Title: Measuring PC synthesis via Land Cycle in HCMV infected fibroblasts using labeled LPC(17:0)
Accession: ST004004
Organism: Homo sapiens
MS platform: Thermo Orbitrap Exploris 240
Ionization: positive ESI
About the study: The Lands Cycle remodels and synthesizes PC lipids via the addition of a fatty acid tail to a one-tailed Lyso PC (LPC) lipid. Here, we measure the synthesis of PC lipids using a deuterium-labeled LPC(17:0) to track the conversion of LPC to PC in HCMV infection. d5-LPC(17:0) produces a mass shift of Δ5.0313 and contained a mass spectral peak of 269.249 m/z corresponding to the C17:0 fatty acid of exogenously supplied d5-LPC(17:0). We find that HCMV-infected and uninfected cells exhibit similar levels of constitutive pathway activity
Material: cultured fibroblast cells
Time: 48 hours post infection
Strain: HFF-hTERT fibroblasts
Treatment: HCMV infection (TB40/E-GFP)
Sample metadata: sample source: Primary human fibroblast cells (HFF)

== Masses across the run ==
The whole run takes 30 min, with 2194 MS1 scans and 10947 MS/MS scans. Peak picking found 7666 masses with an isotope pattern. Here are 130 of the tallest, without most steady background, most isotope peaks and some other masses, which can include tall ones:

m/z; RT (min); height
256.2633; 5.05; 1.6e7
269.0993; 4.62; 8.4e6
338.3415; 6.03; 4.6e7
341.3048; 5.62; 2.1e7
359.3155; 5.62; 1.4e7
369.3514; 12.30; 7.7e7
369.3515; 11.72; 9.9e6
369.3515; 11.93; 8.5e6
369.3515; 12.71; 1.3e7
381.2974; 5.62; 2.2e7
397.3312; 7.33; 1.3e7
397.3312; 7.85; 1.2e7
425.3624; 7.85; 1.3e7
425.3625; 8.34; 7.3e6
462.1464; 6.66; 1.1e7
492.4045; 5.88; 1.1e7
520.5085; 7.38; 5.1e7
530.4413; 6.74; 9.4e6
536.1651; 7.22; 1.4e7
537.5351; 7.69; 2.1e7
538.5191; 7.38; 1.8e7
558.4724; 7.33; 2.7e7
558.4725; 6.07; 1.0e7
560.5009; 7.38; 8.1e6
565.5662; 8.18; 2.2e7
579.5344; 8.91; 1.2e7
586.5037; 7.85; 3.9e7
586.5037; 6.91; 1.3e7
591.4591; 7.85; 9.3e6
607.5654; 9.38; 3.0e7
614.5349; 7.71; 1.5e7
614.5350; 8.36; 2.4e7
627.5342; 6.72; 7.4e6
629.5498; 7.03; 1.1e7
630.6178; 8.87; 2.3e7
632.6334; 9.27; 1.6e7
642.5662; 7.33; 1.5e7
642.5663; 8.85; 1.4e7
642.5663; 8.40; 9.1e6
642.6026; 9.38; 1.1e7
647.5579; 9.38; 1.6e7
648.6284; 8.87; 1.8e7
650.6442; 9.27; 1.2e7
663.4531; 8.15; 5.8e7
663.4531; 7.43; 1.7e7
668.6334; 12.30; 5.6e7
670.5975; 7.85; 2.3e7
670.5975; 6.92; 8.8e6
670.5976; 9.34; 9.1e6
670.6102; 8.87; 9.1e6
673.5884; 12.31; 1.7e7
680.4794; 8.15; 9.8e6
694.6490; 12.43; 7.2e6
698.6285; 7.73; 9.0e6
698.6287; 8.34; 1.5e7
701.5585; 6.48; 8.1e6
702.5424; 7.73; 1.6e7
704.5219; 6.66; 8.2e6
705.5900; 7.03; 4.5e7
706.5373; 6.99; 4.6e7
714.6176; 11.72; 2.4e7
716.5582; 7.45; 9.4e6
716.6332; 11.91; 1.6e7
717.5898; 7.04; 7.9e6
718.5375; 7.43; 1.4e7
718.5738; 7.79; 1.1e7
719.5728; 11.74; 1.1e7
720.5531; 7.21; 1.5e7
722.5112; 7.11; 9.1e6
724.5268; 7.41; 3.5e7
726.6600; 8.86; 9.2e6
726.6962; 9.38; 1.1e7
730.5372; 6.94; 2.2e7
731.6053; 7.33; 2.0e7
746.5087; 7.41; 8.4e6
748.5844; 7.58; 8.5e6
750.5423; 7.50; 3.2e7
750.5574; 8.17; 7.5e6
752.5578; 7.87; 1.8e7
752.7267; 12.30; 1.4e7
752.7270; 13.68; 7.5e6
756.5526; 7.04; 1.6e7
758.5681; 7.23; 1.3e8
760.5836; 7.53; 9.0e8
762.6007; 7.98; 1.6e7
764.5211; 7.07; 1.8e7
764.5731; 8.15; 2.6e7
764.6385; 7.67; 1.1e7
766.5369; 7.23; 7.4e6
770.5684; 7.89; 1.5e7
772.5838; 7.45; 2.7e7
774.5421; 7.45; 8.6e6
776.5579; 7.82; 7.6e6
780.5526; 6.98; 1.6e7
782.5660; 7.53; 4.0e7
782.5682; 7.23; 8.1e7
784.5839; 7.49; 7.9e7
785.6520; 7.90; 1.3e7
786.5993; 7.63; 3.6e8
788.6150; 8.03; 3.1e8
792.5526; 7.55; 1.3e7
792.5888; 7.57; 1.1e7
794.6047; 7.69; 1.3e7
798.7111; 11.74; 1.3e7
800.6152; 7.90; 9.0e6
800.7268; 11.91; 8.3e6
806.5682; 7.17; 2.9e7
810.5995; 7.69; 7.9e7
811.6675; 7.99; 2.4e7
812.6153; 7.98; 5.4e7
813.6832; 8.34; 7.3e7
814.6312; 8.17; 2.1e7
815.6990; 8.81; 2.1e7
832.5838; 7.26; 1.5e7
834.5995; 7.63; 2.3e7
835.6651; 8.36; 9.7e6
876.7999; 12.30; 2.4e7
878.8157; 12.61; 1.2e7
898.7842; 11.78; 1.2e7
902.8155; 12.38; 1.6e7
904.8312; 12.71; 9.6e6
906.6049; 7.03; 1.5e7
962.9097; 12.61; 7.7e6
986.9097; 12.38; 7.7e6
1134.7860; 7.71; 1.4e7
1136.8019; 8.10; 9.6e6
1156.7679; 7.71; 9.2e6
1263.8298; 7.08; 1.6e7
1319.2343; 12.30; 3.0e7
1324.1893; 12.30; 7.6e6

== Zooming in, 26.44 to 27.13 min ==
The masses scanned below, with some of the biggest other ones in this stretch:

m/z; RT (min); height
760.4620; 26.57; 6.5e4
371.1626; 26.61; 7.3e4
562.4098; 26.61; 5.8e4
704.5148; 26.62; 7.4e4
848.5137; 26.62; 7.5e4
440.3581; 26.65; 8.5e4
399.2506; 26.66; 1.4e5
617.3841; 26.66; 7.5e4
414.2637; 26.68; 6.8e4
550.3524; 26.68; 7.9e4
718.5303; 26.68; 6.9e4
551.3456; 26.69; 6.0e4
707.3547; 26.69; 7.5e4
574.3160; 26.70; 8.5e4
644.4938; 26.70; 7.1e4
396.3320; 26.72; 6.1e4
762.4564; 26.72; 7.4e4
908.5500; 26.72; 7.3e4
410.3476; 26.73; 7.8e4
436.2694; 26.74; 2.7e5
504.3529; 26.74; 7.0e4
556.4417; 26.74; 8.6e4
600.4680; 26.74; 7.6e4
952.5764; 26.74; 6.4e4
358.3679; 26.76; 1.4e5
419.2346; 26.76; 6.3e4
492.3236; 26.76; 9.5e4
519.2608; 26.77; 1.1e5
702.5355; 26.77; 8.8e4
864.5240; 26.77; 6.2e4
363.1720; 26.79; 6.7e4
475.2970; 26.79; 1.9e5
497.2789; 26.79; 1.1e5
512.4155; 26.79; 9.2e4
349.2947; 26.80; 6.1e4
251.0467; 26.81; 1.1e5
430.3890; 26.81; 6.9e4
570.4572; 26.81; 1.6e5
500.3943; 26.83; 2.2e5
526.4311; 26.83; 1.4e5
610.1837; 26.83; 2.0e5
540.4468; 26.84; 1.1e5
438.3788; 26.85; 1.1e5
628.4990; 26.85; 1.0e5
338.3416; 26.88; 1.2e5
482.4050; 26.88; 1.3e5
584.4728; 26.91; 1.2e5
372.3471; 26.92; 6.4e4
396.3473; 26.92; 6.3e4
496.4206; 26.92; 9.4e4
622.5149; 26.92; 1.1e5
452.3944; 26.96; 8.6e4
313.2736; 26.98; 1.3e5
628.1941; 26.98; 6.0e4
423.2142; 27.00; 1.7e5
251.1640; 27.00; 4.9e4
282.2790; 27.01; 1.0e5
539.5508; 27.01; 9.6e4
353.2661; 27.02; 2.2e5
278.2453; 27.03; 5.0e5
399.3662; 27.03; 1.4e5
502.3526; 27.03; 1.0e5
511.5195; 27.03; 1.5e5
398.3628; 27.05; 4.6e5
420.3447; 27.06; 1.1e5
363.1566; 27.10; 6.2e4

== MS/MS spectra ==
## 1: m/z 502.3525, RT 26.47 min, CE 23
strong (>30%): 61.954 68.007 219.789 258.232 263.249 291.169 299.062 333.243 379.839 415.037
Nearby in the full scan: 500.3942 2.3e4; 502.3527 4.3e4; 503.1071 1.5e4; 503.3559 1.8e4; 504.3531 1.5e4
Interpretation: Likely siloxane background ion. A better scan would help confirm this. (p = 0.93)

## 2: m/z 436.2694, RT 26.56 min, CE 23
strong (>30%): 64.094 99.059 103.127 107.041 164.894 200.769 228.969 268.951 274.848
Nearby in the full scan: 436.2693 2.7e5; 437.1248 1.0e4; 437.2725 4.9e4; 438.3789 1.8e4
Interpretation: Ion formula probably C24H38NO6+. A better scan would help confirm this. Much of the strong signal is not assigned to this ion.

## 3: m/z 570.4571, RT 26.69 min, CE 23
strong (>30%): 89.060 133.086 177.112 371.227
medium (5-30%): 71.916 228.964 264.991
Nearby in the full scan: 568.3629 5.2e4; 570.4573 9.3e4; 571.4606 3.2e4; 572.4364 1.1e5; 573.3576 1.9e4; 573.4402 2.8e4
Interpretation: Fragment formulas: 371.227 C16H35O9+, 133.086 C6H13O3+. Ion C29H64NO9+, likely [M+NH4]+ of C29H60O9; structure open. (p = 0.91).
Candidates for C29H60O9 [M+NH4]+, with the chance of each:
CCCCCCCCCCCC(C)OCCOCCOCCOCCOCCOCCOCCOCCO 23%
CCCCCCCCCCCCCOCCOCCOCCOCCOCCOCCOCCOCCO 6%
CCCCCCC(CCCCCC)OCCOCCOCCOCCOCCOCCOCCOCCO (in silico) 3%
none of these 68%

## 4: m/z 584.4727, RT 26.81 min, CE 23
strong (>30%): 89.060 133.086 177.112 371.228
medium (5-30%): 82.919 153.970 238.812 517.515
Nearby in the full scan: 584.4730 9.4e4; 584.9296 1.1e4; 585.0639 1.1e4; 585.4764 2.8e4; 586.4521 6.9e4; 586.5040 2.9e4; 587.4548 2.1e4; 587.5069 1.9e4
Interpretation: Assigned ions: 371.228 C16H35O9+, 133.086 C6H13O3+. Tentatively CCCCCCCCCCCCCCOCCOCCOCCOCCOCCOCCOCCOCCO or a related isomer (C30H62O9, [M+NH4]+). (p = 0.52). Likely class: Organooxygen compounds.
Candidates for C30H62O9 [M+NH4]+, with the chance of each:
CCCCCCCCCCCCCCOCCOCCOCCOCCOCCOCCOCCOCCO 41%
none of these 59%

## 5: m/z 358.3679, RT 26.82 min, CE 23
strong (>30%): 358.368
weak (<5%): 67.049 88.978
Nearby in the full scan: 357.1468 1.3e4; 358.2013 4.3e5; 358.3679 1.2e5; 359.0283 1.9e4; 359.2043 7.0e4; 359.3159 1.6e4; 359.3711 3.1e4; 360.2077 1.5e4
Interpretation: Ion formula probably C22H48NO2+. A better scan would help confirm this. The spectrum may be mixed.

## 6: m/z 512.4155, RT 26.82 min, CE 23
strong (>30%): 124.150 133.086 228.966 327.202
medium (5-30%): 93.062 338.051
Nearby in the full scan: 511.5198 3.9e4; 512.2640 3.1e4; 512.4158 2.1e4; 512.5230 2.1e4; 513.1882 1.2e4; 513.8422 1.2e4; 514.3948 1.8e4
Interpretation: Peaks explained: 327.202 C14H31O8+, 133.086 C6H13O3+. Tentatively Dodecylheptaglycol, CCCCCCCCCCCCOCCOCCOCCOCCOCCOCCOCCO or a related isomer (C26H54O8, [M+NH4]+). The spectrum may be mixed.

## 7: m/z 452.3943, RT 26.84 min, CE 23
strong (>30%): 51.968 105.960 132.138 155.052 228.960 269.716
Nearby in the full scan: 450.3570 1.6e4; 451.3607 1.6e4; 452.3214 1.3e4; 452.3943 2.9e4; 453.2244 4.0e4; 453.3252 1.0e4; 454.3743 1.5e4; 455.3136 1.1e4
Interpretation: Ion formula probably C24H54NO6+. A better scan would help confirm this. Much of the strong signal is not assigned to this ion.

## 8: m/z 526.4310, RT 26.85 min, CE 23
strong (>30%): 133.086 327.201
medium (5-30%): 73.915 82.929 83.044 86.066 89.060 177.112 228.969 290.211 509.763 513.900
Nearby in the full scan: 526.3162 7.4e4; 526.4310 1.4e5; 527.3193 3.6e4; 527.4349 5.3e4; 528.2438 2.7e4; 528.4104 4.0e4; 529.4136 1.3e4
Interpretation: Ion C27H60NO8+, likely [M+NH4]+ of C27H56O8; structure open. (p = 0.93). Likely class: Organooxygen compounds.
Candidates for C27H56O8 [M+NH4]+, with the chance of each:
CCCCCCCCCCCC(C)OCCOCCOCCOCCOCCOCCOCCO (in silico) 7%
CCCCCCCCCCCCCOCCOCCOCCOCCOCCOCCOCCO 7%
none of these 86%

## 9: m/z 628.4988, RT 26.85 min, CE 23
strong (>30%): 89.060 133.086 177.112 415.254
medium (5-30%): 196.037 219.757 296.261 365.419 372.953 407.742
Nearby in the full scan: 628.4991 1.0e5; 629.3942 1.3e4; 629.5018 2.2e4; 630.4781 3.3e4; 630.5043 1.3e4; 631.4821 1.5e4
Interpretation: Peaks explained: 415.254 C18H39O10+, 177.112 C8H17O4+, 133.086 C6H13O3+, 89.060 C4H9O2+. Ion C32H70NO10+, likely [M+NH4]+ of C32H66O10; structure open. (p = 0.72).
Candidates for C32H66O10 [M+NH4]+, with the chance of each:
CCCCCCCCCCCCCCOCCOCCOCCOCCOCCOCCOCCOCCOCCO 28%
CCCCCCCCCCCCC(C)OCCOCCOCCOCCOCCOCCOCCOCCOCCO (in silico) 7%
none of these 65%

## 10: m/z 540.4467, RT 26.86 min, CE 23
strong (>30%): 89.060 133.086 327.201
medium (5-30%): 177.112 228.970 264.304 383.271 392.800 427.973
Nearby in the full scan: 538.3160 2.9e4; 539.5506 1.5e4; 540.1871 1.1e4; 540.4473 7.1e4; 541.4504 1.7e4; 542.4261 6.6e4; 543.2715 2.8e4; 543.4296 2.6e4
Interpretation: Tentatively CCCCCCCCCCCCCCOCCOCCOCCOCCOCCOCCOCCO or a related isomer (C28H58O8, [M+NH4]+). (p = 0.51). Likely class: Organooxygen compounds.
Candidates for C28H58O8 [M+NH4]+, with the chance of each:
CCCCCCCCCCCCCCOCCOCCOCCOCCOCCOCCOCCO 45%
none of these 55%

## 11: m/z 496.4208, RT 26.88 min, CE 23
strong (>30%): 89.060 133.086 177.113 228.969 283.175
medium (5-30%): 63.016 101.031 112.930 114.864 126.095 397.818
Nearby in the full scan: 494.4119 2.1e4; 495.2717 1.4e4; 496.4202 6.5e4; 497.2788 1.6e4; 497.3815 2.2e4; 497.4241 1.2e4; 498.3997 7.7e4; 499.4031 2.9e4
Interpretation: Ion C26H58NO7+, likely [M+NH4]+ of C26H54O7; structure open. (p = 0.74).
Candidates for C26H54O7 [M+NH4]+, with the chance of each:
3,6,9,12,15,18-Hexaoxadotriacontan-1-ol, CCCCCCCCCCCCCCOCCOCCOCCOCCOCCOCCO 46%
none of these 54%

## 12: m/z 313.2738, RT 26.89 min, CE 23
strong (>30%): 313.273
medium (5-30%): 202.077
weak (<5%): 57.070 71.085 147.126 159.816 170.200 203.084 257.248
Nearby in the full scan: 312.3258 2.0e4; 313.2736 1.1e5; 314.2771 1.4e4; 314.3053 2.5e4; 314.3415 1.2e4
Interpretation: Composition C19H37O3+; not identified further. A better scan would help confirm this.

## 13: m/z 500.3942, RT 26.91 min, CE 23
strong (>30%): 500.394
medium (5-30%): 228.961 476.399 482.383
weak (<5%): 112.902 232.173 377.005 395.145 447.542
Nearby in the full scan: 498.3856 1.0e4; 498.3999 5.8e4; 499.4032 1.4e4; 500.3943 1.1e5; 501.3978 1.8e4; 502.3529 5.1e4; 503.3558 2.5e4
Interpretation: Precursor loses H2O to 482.383. Ion formula probably C28H54NO6+.

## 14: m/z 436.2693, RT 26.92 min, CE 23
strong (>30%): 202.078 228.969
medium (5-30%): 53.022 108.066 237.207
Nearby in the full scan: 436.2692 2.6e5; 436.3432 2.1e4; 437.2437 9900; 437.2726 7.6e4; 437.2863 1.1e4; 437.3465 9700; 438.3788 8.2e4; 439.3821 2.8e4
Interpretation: Ion formula probably C24H38NO6+. (p = 0.60).
Candidates for C24H34O6 [M+NH4]+, with the chance of each:
COCC(Cc1ccc(OC)c(OC)c1)C(COC)Cc1ccc(OC)c(OC)c1 14%
none of these 86%

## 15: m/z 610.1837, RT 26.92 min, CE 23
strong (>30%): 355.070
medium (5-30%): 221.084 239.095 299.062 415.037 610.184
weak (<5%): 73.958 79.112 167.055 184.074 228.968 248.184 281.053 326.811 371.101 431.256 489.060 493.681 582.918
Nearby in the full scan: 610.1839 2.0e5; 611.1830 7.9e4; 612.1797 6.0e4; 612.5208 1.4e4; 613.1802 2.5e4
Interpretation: Likely siloxane background ion. (p = 0.95)

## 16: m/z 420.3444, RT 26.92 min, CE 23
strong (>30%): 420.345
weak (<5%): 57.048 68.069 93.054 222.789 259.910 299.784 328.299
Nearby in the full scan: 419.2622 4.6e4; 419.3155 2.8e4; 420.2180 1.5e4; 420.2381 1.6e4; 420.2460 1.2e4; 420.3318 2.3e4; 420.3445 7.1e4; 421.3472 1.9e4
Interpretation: Composition C24H47NNaO3+; not identified further. This ion alone may not settle the call.

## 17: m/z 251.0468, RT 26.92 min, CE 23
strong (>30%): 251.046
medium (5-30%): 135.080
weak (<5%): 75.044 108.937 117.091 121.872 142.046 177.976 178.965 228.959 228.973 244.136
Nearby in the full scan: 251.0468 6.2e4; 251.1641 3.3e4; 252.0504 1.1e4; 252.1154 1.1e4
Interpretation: No formula scored well. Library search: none.

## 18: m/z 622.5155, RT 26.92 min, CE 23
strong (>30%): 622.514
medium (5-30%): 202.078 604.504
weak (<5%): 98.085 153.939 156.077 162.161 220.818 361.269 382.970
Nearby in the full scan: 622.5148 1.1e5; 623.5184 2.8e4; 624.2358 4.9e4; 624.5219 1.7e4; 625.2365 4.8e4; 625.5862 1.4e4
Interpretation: Likely inorganic or metal-containing ion. A better scan would help confirm this. (p = 0.78)

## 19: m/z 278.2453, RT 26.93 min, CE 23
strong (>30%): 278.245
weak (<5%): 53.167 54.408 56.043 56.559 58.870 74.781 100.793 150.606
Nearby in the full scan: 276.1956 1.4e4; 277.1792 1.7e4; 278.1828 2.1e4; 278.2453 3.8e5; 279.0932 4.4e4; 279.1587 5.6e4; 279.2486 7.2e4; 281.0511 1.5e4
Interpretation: Ion formula probably C16H33NNaO+. This ion alone may not settle the call.

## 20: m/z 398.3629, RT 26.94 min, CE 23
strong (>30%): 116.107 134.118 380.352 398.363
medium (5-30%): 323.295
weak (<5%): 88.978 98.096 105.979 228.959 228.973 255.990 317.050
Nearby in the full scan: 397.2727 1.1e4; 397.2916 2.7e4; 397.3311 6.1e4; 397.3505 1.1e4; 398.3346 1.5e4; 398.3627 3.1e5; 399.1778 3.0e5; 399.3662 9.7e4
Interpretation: Precursor loses H2O to 380.352. Fragments: 380.352 C24H46NO2+, 323.295 C21H39O2+, 134.118 C6H16NO2+, 116.107 C6H14NO+. A weak lead: FA 18:1 amide of diisopropanolamine, C24H47NO3, [M+H]+. (p = 0.62)

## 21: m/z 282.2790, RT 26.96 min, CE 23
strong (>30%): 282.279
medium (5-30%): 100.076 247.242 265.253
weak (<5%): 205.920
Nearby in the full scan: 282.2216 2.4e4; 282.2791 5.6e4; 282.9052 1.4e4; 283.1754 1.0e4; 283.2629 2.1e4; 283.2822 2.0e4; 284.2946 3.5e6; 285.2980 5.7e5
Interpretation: Precursor loses NH3 to 265.253, H2O + NH3 to 247.242. Fragment formulas: 265.253 C18H33O+, 247.242 C18H31+. Probably FA 18:1 amide, C18H35NO, as [M+H]+. (p = 0.71)

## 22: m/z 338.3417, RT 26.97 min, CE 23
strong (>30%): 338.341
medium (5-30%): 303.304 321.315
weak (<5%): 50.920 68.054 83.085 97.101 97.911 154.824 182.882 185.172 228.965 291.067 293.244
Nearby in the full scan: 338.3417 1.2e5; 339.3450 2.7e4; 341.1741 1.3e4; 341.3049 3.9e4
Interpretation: Fragment formulas: 321.315 C22H41O+, 303.304 C22H39+, 97.101 C7H13+, 83.085 C6H11+. Composition C22H44NO+; not identified further. (p = 0.97)

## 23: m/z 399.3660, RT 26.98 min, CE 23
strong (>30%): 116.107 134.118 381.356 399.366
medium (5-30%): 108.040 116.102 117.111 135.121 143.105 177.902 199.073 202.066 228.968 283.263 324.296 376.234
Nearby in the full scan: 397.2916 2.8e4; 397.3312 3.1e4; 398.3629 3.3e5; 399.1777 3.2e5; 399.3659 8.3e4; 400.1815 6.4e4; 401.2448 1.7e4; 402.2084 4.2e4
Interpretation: Precursor loses H2O to 381.356. Composition C24H48NO3+; not identified further. The selected precursor is its M+1 isotope peak. The spectrum may be mixed.

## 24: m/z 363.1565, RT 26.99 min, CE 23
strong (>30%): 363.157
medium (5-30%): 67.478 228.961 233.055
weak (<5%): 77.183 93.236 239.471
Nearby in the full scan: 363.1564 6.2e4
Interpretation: Ion formula probably C21H24NaO4+. This ion alone may not settle the call.

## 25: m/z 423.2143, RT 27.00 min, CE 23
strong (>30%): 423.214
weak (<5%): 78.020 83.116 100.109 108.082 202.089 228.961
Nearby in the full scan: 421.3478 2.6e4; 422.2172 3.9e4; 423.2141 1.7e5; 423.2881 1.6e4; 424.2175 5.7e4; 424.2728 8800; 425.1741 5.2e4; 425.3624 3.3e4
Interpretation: Ion formula probably C24H32NaO5+. This ion alone may not settle the call.

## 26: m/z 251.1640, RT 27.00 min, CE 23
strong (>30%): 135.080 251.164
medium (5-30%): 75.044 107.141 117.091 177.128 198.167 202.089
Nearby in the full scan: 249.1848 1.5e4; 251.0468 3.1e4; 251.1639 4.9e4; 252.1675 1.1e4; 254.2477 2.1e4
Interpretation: Assigned ions: 177.128 C12H17O+, 135.080 C9H11O+, 117.091 C6H13O2+, 75.044 C3H7O2+. Composition C15H23O3+; not identified further. (p = 1.00)

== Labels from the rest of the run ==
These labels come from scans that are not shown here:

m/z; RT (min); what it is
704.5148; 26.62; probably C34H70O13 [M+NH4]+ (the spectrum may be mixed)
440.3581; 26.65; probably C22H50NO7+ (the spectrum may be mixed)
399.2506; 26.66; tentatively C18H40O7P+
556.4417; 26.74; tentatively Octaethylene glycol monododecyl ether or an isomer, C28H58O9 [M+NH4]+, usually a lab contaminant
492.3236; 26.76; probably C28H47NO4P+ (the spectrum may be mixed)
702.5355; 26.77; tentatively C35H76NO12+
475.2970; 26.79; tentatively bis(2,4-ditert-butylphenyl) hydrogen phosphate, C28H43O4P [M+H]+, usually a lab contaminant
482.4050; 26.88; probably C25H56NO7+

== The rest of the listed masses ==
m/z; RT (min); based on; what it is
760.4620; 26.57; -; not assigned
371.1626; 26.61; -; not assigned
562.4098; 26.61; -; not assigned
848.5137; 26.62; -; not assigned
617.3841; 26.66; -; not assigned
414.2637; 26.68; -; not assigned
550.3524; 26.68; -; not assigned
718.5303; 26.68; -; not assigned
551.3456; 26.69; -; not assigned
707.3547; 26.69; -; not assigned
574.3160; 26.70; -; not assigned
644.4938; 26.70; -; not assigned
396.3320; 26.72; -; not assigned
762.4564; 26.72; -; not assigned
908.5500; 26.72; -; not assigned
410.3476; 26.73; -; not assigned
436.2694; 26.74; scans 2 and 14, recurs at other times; tentatively C24H38NO6+ (the spectrum may be mixed) (perhaps background, or a peak's tail)
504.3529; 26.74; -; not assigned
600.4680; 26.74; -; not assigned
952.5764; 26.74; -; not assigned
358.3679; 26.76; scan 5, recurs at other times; tentatively C22H48NO2+ (the spectrum may be mixed) (perhaps background, or a peak's tail)
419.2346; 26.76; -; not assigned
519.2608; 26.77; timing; probably [M+2Na-H]+ of the molecule that gives 475.2970 (C28H43O4P), usually a lab contaminant
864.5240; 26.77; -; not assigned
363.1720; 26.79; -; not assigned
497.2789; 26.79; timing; probably [M+Na]+ of the molecule that gives 475.2970 (C28H43O4P), usually a lab contaminant
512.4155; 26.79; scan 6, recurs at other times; tentatively Dodecylheptaglycol or an isomer, C26H54O8 [M+NH4]+ (the spectrum may be mixed), usually a lab contaminant (perhaps background, or a peak's tail)
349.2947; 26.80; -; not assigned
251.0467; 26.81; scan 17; not assigned
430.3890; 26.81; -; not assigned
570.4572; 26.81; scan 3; probably C29H60O9 [M+NH4]+
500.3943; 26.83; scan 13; tentatively C28H54NO6+
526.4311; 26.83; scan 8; probably C27H56O8 [M+NH4]+
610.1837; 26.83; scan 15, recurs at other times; probably a siloxane background ion (perhaps background, or a peak's tail)
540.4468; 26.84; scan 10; tentatively CCCCCCCCCCCCCCOCCOCCOCCOCCOCCOCCOCCO or an isomer, C28H58O8 [M+NH4]+, usually a lab contaminant
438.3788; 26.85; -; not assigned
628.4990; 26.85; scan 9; probably C32H66O10 [M+NH4]+
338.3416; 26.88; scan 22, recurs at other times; C22H44NO+ (perhaps background, or a peak's tail)
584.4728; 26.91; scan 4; tentatively CCCCCCCCCCCCCCOCCOCCOCCOCCOCCOCCOCCOCCO or an isomer, C30H62O9 [M+NH4]+, usually a lab contaminant
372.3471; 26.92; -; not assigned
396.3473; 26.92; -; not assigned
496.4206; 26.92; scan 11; probably C26H54O7 [M+NH4]+
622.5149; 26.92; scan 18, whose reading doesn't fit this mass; not assigned
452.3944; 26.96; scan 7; tentatively C24H54NO6+ (the spectrum may be mixed)
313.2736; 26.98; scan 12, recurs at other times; probably C19H37O3+ (perhaps background, or a peak's tail)
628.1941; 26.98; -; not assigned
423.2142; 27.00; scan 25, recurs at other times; tentatively C24H32NaO5+ (perhaps background, or a peak's tail)
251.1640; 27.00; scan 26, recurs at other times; C15H23O3+ (perhaps background, or a peak's tail)
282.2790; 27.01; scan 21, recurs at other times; likely FA 18:1 amide, C18H35NO [M+H]+, usually a lab contaminant (perhaps background, or a peak's tail)
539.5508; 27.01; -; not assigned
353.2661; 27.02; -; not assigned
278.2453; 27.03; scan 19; tentatively C16H33NNaO+
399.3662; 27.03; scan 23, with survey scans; probably an isotope peak of 398.3628
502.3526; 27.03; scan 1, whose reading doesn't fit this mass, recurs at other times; not assigned (perhaps background, or a peak's tail)
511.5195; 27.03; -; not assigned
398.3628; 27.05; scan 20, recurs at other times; tentatively FA 18:1 amide of diisopropanolamine, C24H47NO3 [M+H]+, usually a lab contaminant (perhaps background, or a peak's tail)
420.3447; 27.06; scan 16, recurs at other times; probably C24H47NNaO3+ (perhaps background, or a peak's tail)
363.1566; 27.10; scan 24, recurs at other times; tentatively C21H24NaO4+ (perhaps background, or a peak's tail)

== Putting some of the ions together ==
- At 26.79 min, 3 masses probably come from one molecule, tentatively bis(2,4-ditert-butylphenyl) hydrogen phosphate (C28H43O4P), usually a lab contaminant: 475.2970 [M+H]+, 497.2789 [M+Na]+ and 519.2608 [M+2Na-H]+.